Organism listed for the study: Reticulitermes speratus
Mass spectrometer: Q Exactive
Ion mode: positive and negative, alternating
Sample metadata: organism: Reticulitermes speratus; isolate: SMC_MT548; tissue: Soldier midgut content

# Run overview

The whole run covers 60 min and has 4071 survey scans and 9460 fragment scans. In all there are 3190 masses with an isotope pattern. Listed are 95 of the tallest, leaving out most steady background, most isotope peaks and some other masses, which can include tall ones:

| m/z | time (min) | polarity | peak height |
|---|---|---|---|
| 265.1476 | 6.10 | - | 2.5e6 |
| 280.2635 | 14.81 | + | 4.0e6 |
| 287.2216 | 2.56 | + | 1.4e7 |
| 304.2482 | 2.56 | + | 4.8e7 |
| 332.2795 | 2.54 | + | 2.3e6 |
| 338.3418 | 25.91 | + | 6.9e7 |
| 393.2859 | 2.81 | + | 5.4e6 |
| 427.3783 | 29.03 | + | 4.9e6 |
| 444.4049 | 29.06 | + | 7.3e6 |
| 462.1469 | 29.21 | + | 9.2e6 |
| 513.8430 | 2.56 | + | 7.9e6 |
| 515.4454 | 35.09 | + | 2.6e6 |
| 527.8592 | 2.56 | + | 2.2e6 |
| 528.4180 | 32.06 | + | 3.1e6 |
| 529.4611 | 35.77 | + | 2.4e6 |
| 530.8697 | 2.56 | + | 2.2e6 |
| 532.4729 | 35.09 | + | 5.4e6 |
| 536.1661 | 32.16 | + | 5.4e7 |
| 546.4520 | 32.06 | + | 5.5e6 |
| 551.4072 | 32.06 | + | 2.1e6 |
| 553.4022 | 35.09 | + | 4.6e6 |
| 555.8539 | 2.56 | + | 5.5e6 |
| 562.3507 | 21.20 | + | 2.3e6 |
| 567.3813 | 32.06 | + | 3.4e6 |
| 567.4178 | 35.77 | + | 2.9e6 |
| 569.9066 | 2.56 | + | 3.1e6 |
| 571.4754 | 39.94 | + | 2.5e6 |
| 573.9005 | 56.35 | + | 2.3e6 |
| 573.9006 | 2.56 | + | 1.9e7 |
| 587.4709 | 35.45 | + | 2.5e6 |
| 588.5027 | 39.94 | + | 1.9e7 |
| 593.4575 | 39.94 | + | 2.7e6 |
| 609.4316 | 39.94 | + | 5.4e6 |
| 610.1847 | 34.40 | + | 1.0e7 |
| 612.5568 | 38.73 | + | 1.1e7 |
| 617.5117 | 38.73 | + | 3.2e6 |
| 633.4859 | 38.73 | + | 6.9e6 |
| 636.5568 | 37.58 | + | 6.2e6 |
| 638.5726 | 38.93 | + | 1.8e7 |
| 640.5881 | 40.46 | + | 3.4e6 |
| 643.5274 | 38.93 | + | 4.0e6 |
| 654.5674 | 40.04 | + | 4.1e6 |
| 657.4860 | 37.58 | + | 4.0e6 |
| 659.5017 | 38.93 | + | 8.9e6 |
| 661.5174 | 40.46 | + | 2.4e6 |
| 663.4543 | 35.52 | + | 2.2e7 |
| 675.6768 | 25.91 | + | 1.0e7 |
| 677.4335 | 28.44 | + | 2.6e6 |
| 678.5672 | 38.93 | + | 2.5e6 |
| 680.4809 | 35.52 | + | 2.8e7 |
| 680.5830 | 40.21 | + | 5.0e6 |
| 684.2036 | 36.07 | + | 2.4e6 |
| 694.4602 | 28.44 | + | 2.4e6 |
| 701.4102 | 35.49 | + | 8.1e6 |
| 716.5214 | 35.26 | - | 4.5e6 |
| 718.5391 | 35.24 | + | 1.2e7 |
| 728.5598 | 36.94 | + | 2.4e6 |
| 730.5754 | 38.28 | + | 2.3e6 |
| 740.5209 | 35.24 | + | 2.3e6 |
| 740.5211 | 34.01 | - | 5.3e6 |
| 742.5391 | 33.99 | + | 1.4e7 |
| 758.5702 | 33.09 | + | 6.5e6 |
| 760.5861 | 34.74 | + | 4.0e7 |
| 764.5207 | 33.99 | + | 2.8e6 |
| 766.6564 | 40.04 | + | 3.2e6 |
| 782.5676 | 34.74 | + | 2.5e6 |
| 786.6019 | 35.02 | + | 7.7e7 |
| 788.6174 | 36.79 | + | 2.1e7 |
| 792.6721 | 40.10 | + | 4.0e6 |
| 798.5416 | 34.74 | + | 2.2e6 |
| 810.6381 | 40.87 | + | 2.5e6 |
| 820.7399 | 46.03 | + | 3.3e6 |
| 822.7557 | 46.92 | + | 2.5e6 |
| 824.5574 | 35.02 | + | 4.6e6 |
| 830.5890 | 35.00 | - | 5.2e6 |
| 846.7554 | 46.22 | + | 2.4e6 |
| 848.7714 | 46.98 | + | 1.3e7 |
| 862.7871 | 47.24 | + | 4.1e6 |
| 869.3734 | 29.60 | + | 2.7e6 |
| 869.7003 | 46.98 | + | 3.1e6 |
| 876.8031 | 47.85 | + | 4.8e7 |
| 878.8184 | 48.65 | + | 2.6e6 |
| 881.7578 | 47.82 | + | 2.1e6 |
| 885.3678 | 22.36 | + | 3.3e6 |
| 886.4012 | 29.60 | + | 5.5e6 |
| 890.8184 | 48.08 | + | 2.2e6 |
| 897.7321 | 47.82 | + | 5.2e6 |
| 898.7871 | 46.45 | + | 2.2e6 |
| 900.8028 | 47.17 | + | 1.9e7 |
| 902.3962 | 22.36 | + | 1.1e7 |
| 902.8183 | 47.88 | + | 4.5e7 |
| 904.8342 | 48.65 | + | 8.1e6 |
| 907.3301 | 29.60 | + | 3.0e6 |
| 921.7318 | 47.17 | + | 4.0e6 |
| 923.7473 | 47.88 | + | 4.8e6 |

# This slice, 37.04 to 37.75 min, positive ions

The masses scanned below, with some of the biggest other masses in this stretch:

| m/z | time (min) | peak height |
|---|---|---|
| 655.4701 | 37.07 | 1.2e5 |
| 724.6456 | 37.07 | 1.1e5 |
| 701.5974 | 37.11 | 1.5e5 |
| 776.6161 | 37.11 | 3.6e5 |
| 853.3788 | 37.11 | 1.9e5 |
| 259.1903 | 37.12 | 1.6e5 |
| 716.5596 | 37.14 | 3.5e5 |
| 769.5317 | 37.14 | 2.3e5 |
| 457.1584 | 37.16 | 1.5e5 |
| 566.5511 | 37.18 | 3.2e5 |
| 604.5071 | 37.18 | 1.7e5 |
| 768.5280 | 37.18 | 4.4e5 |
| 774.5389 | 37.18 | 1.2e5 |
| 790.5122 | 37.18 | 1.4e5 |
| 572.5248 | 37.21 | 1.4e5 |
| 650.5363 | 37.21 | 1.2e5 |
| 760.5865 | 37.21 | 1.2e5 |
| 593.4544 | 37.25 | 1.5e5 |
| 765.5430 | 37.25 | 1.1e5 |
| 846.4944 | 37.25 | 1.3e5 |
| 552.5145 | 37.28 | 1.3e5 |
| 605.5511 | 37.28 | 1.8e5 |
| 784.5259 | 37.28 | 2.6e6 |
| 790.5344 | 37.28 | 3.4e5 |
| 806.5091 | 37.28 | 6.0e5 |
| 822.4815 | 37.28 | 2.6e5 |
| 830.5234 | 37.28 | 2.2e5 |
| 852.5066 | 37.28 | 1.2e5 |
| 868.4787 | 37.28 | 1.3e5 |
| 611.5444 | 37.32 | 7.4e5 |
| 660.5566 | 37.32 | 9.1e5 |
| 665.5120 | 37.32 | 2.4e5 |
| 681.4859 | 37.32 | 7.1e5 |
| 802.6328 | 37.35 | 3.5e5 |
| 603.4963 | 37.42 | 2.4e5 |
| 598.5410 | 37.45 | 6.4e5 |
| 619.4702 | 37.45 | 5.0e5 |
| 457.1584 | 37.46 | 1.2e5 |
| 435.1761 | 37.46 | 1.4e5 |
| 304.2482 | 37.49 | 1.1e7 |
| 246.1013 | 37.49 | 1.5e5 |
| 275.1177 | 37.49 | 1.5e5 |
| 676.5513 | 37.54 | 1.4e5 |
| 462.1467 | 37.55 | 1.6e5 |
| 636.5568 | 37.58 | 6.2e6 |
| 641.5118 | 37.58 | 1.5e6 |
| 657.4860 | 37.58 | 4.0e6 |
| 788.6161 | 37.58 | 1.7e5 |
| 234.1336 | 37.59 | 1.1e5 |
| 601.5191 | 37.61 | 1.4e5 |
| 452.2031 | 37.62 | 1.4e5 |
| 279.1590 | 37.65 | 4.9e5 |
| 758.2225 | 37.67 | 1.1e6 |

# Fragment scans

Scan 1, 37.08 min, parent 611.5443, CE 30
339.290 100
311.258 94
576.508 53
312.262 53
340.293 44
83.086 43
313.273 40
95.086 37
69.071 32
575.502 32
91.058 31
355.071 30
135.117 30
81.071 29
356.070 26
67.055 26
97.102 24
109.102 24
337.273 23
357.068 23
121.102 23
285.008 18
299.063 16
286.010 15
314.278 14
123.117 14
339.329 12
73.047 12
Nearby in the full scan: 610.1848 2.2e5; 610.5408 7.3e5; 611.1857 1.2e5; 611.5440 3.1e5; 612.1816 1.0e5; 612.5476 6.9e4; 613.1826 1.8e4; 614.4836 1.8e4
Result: Tentative composition C37H72NO5+.

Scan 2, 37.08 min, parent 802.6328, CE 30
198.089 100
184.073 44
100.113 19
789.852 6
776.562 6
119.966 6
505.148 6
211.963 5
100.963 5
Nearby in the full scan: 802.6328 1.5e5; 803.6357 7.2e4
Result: Tentative composition C45H89NO8P+. (p = 0.73). Class: Glycerophospholipids.
Peaks:
- 198.089: C6H17NO4P+
- 184.073: C5H15NO4P+
- 100.113: C6H14N+

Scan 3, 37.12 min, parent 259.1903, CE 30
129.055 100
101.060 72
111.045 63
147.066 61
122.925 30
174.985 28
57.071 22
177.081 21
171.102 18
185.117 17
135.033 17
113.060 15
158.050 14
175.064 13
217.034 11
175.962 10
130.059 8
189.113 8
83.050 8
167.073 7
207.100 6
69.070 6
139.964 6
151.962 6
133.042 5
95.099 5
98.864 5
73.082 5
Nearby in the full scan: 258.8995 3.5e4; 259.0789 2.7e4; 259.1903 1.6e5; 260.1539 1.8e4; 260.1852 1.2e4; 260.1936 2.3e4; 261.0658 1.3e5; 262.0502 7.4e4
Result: [M+H]+ of C14H26O4; best candidate, uncertain: dibutyladipate, CCCCOC(=O)CCCCC(=O)OCCCC. (p = 0.54). Class: Fatty Acyls.
Possible structures for C14H26O4 [M+H]+ (probability):
- dibutyladipate, CCCCOC(=O)CCCCC(=O)OCCCC (54%)
- Diisobutyl adipate, CC(C)COC(=O)CCCCC(=O)OCC(C)C (19%)
- other (27%)
Peaks:
- 189.113: C9H17O4+ (C5H10 lost)
- 185.117: C10H17O3+ (C4H10O lost)
- 171.102: C9H15O3+ (C5H12O lost)
- 147.066: C6H11O4+ (C8H16 lost)
- 129.055: C6H9O3+ (C8H18O lost)
- 113.060: C6H9O2+ (C8H18O2 lost)
- 111.045: C6H7O2+
- 101.060: C5H9O2+ (C9H18O2 lost)
- 83.050: C5H7O+ (C9H20O3 lost)
- 69.070: C5H9+ (C9H18O4 lost)
- 57.071: C4H9+

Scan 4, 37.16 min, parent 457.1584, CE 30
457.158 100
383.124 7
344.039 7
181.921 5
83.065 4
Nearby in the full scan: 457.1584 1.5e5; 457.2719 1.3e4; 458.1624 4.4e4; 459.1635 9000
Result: Likely formula C21H26N2O8 ([M+Na]+, ion C21H26N2NaO8+). Another ion of the same compound would help confirm this. (p = 0.80).
Peaks:
- 457.158: C21H26N2NaO8+ precursor
- 383.124: C18H20N2NaO6+ (C3H6O2 lost)
- 344.039: C14H11NNaO8+ (C7H15N lost)

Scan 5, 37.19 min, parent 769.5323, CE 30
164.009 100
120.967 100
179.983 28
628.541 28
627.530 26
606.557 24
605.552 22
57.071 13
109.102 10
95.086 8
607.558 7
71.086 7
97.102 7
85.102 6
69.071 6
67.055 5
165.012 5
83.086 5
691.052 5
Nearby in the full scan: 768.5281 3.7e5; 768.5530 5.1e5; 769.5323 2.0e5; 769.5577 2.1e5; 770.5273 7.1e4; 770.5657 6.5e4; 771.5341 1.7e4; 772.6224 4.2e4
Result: No confident formula. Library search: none. The spectrum may be mixed.

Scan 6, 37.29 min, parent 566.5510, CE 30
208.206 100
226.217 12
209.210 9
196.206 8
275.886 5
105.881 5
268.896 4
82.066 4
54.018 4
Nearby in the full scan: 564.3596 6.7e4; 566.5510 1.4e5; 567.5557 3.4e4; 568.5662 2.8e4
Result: Tentatively the lipid Cer 36:1;O2 (C36H71NO3, [M+H]+). (p = 0.62).
Peaks:
- 226.217: C14H28NO+
- 208.206: C14H26N+
- 196.206: C13H26N+

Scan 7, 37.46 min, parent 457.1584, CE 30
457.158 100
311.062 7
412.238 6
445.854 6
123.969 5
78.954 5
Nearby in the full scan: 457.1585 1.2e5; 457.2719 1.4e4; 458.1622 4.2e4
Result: Tentative composition C21H26N2NaO8+. Another ion of the same compound would help confirm this.

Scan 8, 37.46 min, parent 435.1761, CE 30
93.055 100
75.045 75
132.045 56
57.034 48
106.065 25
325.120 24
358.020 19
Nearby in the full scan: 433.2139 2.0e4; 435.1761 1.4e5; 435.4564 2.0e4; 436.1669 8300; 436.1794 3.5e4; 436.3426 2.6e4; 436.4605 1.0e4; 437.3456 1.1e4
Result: Tentative composition C21H27N2O8+. (p = 0.63).
Possible structures for C21H26N2O8 [M+H]+ (probability):
- O=C(Nc1ccc(Cc2ccc(NC(=O)OCC(O)CO)cc2)cc1)OCC(O)CO (in silico) (18%)
- other (82%)
Peaks:
- 325.120: C18H17N2O4+
- 132.045: C8H6NO+
- 106.065: C7H8N+
- 93.055: C3H9O3+
- 75.045: C3H7O2+
- 57.034: C3H5O+

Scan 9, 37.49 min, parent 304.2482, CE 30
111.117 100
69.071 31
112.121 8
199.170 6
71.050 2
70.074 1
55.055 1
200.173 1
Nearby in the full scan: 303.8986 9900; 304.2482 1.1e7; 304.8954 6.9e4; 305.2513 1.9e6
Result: [M+NH4]+ of C16H30O4, probably 2,2,4-Trimethyl-1,3-pentadienol diisobutyrate, CC(C)C(=O)OCC(C)(C)C(OC(=O)C(C)C)C(C)C. (p = 0.87). Class: Carboxylic acids and derivatives.
Possible structures for C16H30O4 [M+NH4]+ (probability):
- 2,2,4-Trimethyl-1,3-pentadienol diisobutyrate, CC(C)C(=O)OCC(C)(C)C(OC(=O)C(C)C)C(C)C (87%)
- (3-butanoyloxy-2,2,4-trimethylpentyl) butanoate, CCCC(=O)OCC(C)(C)C(OC(=O)CCC)C(C)C (4%)
- other (9%)
Peaks:
- 199.170: C12H23O2+ (C4H11NO2 lost)
- 111.117: C8H15+ (C8H19NO4 lost)
- 69.071: C5H9+

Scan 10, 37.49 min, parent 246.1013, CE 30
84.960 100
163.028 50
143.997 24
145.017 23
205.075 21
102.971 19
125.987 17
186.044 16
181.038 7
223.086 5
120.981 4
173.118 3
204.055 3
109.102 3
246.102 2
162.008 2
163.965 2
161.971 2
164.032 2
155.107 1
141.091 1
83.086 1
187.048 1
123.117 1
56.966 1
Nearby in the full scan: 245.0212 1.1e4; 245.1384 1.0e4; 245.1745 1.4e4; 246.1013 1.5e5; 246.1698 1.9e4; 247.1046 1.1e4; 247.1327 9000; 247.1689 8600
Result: Likely calcium adduct ion: CaC9H20NO4+. (p = 0.85)

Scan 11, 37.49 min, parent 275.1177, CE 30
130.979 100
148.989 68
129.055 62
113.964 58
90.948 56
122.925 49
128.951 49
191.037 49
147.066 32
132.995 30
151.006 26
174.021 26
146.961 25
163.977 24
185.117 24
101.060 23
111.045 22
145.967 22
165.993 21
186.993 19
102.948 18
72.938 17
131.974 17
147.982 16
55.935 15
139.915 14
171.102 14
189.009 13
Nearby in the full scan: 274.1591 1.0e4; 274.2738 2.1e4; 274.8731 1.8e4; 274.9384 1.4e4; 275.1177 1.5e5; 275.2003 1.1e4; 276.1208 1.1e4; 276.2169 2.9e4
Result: Likely iron adduct ion: FeC11H25NO3+. (p = 0.91)

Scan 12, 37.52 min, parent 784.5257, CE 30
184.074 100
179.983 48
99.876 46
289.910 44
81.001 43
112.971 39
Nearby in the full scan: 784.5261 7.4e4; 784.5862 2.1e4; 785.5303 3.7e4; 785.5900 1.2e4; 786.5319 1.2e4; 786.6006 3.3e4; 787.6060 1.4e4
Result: Tentative composition C41H80KNO8P+. Another ion of the same compound would help confirm this. Much of the strong signal is not assigned to this ion.

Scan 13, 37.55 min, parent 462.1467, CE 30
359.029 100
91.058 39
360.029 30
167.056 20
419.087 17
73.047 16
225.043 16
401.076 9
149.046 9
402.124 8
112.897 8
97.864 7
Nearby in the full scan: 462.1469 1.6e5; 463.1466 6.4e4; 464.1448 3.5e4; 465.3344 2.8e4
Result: Reads as siloxane background ion. (p = 0.95)

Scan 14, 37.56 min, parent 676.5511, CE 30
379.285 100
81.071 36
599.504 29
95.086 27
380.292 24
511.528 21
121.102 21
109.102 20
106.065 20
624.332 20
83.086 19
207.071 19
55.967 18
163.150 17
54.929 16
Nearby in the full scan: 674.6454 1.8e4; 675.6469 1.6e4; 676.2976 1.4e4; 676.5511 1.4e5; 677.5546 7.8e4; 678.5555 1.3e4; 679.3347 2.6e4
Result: Tentative composition C41H74NO6+.
Peaks:
- 599.504: C39H67O4+ (C2H7NO2 lost)
- 379.285: C23H39O4+
- 121.102: C9H13+
- 109.102: C8H13+
- 95.086: C7H11+
- 83.086: C6H11+
- 81.071: C6H9+

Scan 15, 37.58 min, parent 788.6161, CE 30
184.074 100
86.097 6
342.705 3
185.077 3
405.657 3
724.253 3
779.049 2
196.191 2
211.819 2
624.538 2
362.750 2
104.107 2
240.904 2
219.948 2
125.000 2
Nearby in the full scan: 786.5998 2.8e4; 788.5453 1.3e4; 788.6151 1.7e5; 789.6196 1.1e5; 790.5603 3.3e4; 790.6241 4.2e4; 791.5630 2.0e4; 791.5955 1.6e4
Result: Level 3: PC 36:1 | C44H86NO8P | [M+H]+.
Peaks:
- 184.074: C5H15NO4P+
- 86.097: C5H12N+

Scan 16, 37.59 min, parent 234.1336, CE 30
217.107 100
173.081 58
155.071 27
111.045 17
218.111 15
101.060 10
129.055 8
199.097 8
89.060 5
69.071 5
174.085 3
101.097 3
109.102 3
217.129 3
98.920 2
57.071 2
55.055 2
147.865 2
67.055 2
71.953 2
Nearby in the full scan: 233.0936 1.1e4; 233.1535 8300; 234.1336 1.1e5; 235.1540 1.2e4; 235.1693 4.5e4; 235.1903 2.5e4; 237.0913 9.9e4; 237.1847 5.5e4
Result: Composition C10H20NO5+; not identified further. (p = 1.00).
Peaks:
- 217.107: C10H17O5+ (NH3 lost)
- 199.097: C10H15O4+ (H2O + NH3 lost)
- 173.081: C8H13O4+ (C2H7NO lost)
- 155.071: C8H11O3+
- 129.055: C6H9O3+ (C4H11NO2 lost)
- 111.045: C6H7O2+
- 101.060: C5H9O2+ (C5H11NO3 lost)
- 89.060: C4H9O2+ (C6H11NO3 lost)
- 69.071: C5H9+ (C5H11NO5 lost)

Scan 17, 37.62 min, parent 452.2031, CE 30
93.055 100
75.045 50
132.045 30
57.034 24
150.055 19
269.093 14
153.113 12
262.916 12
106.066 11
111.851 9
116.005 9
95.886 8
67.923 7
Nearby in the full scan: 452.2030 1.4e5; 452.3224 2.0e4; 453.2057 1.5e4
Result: Likely formula C21H26N2O8 ([M+NH4]+, ion C21H30N3O8+). (p = 0.92). Class: Benzene and substituted derivatives.
Possible structures for C21H26N2O8 [M+NH4]+ (probability):
- O=C(Nc1ccc(Cc2ccc(NC(=O)OCC(O)CO)cc2)cc1)OCC(O)CO (in silico) (21%)
- O=C(Nc1ccc(Cc2ccc(NC(=O)OC(CO)CO)cc2)cc1)OC(CO)CO (6%)
- other (73%)
Peaks:
- 150.055: C8H8NO2+
- 132.045: C8H6NO+
- 106.066: C7H8N+
- 93.055: C3H9O3+
- 75.045: C3H7O2+
- 57.034: C3H5O+

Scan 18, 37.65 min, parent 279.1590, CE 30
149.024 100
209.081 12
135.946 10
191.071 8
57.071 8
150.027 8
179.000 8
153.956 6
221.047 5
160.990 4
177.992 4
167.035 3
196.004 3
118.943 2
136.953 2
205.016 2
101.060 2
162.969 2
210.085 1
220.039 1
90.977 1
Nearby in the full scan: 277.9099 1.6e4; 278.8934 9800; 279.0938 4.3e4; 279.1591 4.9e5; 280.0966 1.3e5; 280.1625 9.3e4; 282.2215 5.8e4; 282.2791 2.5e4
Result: Likely formula C16H22O4 ([M+H]+, ion C16H23O4+). (p = 1.00). Class: Benzene and substituted derivatives.
Peaks:
- 209.081: C11H13O4+ (C5H10 lost)
- 191.071: C11H11O3+ (C5H12O lost)
- 149.024: C8H5O3+ (C8H18O lost)
- 57.071: C4H9+

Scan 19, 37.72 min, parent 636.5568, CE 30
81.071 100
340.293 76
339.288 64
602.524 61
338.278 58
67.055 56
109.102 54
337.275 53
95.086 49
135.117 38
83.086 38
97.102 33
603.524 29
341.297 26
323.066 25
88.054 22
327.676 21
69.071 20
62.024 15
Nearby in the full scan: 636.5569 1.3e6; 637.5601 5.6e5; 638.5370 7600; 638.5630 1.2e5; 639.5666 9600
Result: Composition C39H74NO5+; not identified further. (p = 0.96). Class: Glycerolipids.
Peaks:
- 337.275: C21H37O3+
- 135.117: C10H15+
- 109.102: C8H13+
- 97.102: C7H13+
- 95.086: C7H11+
- 83.086: C6H11+
- 81.071: C6H9+
- 69.071: C5H9+
- 67.055: C5H7+

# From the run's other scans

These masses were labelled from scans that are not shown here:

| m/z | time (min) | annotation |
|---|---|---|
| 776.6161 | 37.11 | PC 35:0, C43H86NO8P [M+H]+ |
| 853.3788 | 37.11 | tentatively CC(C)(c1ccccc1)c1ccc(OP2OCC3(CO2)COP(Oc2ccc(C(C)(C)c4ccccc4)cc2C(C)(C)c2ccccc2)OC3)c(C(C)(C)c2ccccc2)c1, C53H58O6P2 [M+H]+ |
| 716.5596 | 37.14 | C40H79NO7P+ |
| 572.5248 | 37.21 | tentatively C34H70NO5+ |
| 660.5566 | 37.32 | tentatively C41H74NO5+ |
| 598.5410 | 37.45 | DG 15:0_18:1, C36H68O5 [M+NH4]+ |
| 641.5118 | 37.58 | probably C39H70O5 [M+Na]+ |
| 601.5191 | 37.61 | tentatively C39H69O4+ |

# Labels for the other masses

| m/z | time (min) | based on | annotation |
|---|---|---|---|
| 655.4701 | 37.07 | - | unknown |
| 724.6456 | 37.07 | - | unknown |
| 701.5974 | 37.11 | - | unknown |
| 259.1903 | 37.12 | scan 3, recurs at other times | tentatively dibutyladipate, C14H26O4 [M+H]+, usually a lab contaminant (perhaps background, or a peak's tail) |
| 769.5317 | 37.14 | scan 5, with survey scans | probably an isotope peak of 768.5280 |
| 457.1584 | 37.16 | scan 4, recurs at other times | probably C21H26N2O8 [M+Na]+ (perhaps background, or a peak's tail) |
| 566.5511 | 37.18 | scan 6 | tentatively Cer 36:1;O2, C36H71NO3 [M+H]+ |
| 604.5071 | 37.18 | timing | probably [M+K]+ of the molecule that gives 566.5511 (tentatively Cer 36:1;O2) |
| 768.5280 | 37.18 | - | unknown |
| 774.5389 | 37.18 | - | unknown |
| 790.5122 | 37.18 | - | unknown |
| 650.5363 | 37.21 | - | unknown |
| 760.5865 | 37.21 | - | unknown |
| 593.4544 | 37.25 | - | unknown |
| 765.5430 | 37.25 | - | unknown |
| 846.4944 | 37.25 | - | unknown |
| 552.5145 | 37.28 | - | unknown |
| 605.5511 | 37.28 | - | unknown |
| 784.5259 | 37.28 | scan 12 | tentatively C41H80KNO8P+ (the spectrum may be mixed) |
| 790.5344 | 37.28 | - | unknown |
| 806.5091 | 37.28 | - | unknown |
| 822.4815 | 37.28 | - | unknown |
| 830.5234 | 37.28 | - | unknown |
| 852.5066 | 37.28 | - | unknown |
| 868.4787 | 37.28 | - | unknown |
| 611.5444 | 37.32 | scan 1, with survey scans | probably an isotope peak of 610.5410 |
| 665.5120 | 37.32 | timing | probably [M+Na]+ of the molecule that gives 660.5566 (tentatively C41H70O5) |
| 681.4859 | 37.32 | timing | probably [M+K]+ of the molecule that gives 660.5566 (tentatively C41H70O5) |
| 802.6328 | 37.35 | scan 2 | tentatively C45H89NO8P+ |
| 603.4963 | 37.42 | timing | probably [M+Na]+ of the molecule that gives 598.5410 (DG 15:0_18:1) |
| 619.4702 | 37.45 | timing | probably [M+K]+ of the molecule that gives 598.5410 (DG 15:0_18:1) |
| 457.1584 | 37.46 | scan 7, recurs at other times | tentatively C21H26N2NaO8+ (perhaps background, or a peak's tail) |
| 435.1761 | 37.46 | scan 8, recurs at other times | tentatively C21H27N2O8+ (perhaps background, or a peak's tail) |
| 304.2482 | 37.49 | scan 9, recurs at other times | likely 2,2,4-Trimethyl-1,3-pentadienol diisobutyrate, C16H30O4 [M+NH4]+, usually a lab contaminant (perhaps background, or a peak's tail) |
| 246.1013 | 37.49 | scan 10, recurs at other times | probably a calcium adduct ion (perhaps background, or a peak's tail) |
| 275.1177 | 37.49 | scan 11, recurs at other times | probably an iron adduct ion (perhaps background, or a peak's tail) |
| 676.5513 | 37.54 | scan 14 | tentatively C41H74NO6+ |
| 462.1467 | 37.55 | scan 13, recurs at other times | probably a siloxane background ion (perhaps background, or a peak's tail) |
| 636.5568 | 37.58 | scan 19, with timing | probably [M+NH4]+ of the molecule that gives 641.5118 (C39H70O5) |
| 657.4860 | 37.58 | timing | probably [M+K]+ of the molecule that gives 641.5118 (C39H70O5) |
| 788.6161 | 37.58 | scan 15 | PC 36:1, C44H86NO8P [M+H]+ |
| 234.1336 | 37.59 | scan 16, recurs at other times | C10H20NO5+ (perhaps background, or a peak's tail) |
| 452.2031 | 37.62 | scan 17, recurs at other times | probably C21H26N2O8 [M+NH4]+ (perhaps background, or a peak's tail) |
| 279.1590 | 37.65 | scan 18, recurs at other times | probably C16H22O4 [M+H]+ (perhaps background, or a peak's tail) |
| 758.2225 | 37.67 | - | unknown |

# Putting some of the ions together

- At 37.18 min, 2 masses probably come from one molecule, tentatively Cer 36:1;O2 (C36H71NO3): 566.5511 [M+H]+ and 604.5071 [M+K]+.
- At 37.32 min, 3 masses probably come from one molecule, C41H70O5: 660.5566 [M+NH4]+, 665.5120 [M+Na]+ and 681.4859 [M+K]+.
- At 37.45 min, 3 masses probably come from one molecule, DG 15:0_18:1 (C36H68O5): 598.5410 [M+NH4]+, 603.4963 [M+Na]+ and 619.4702 [M+K]+.
- At 37.58 min, 3 masses probably come from one molecule, C39H70O5: 641.5118 [M+Na]+, 636.5568 [M+NH4]+ and 657.4860 [M+K]+.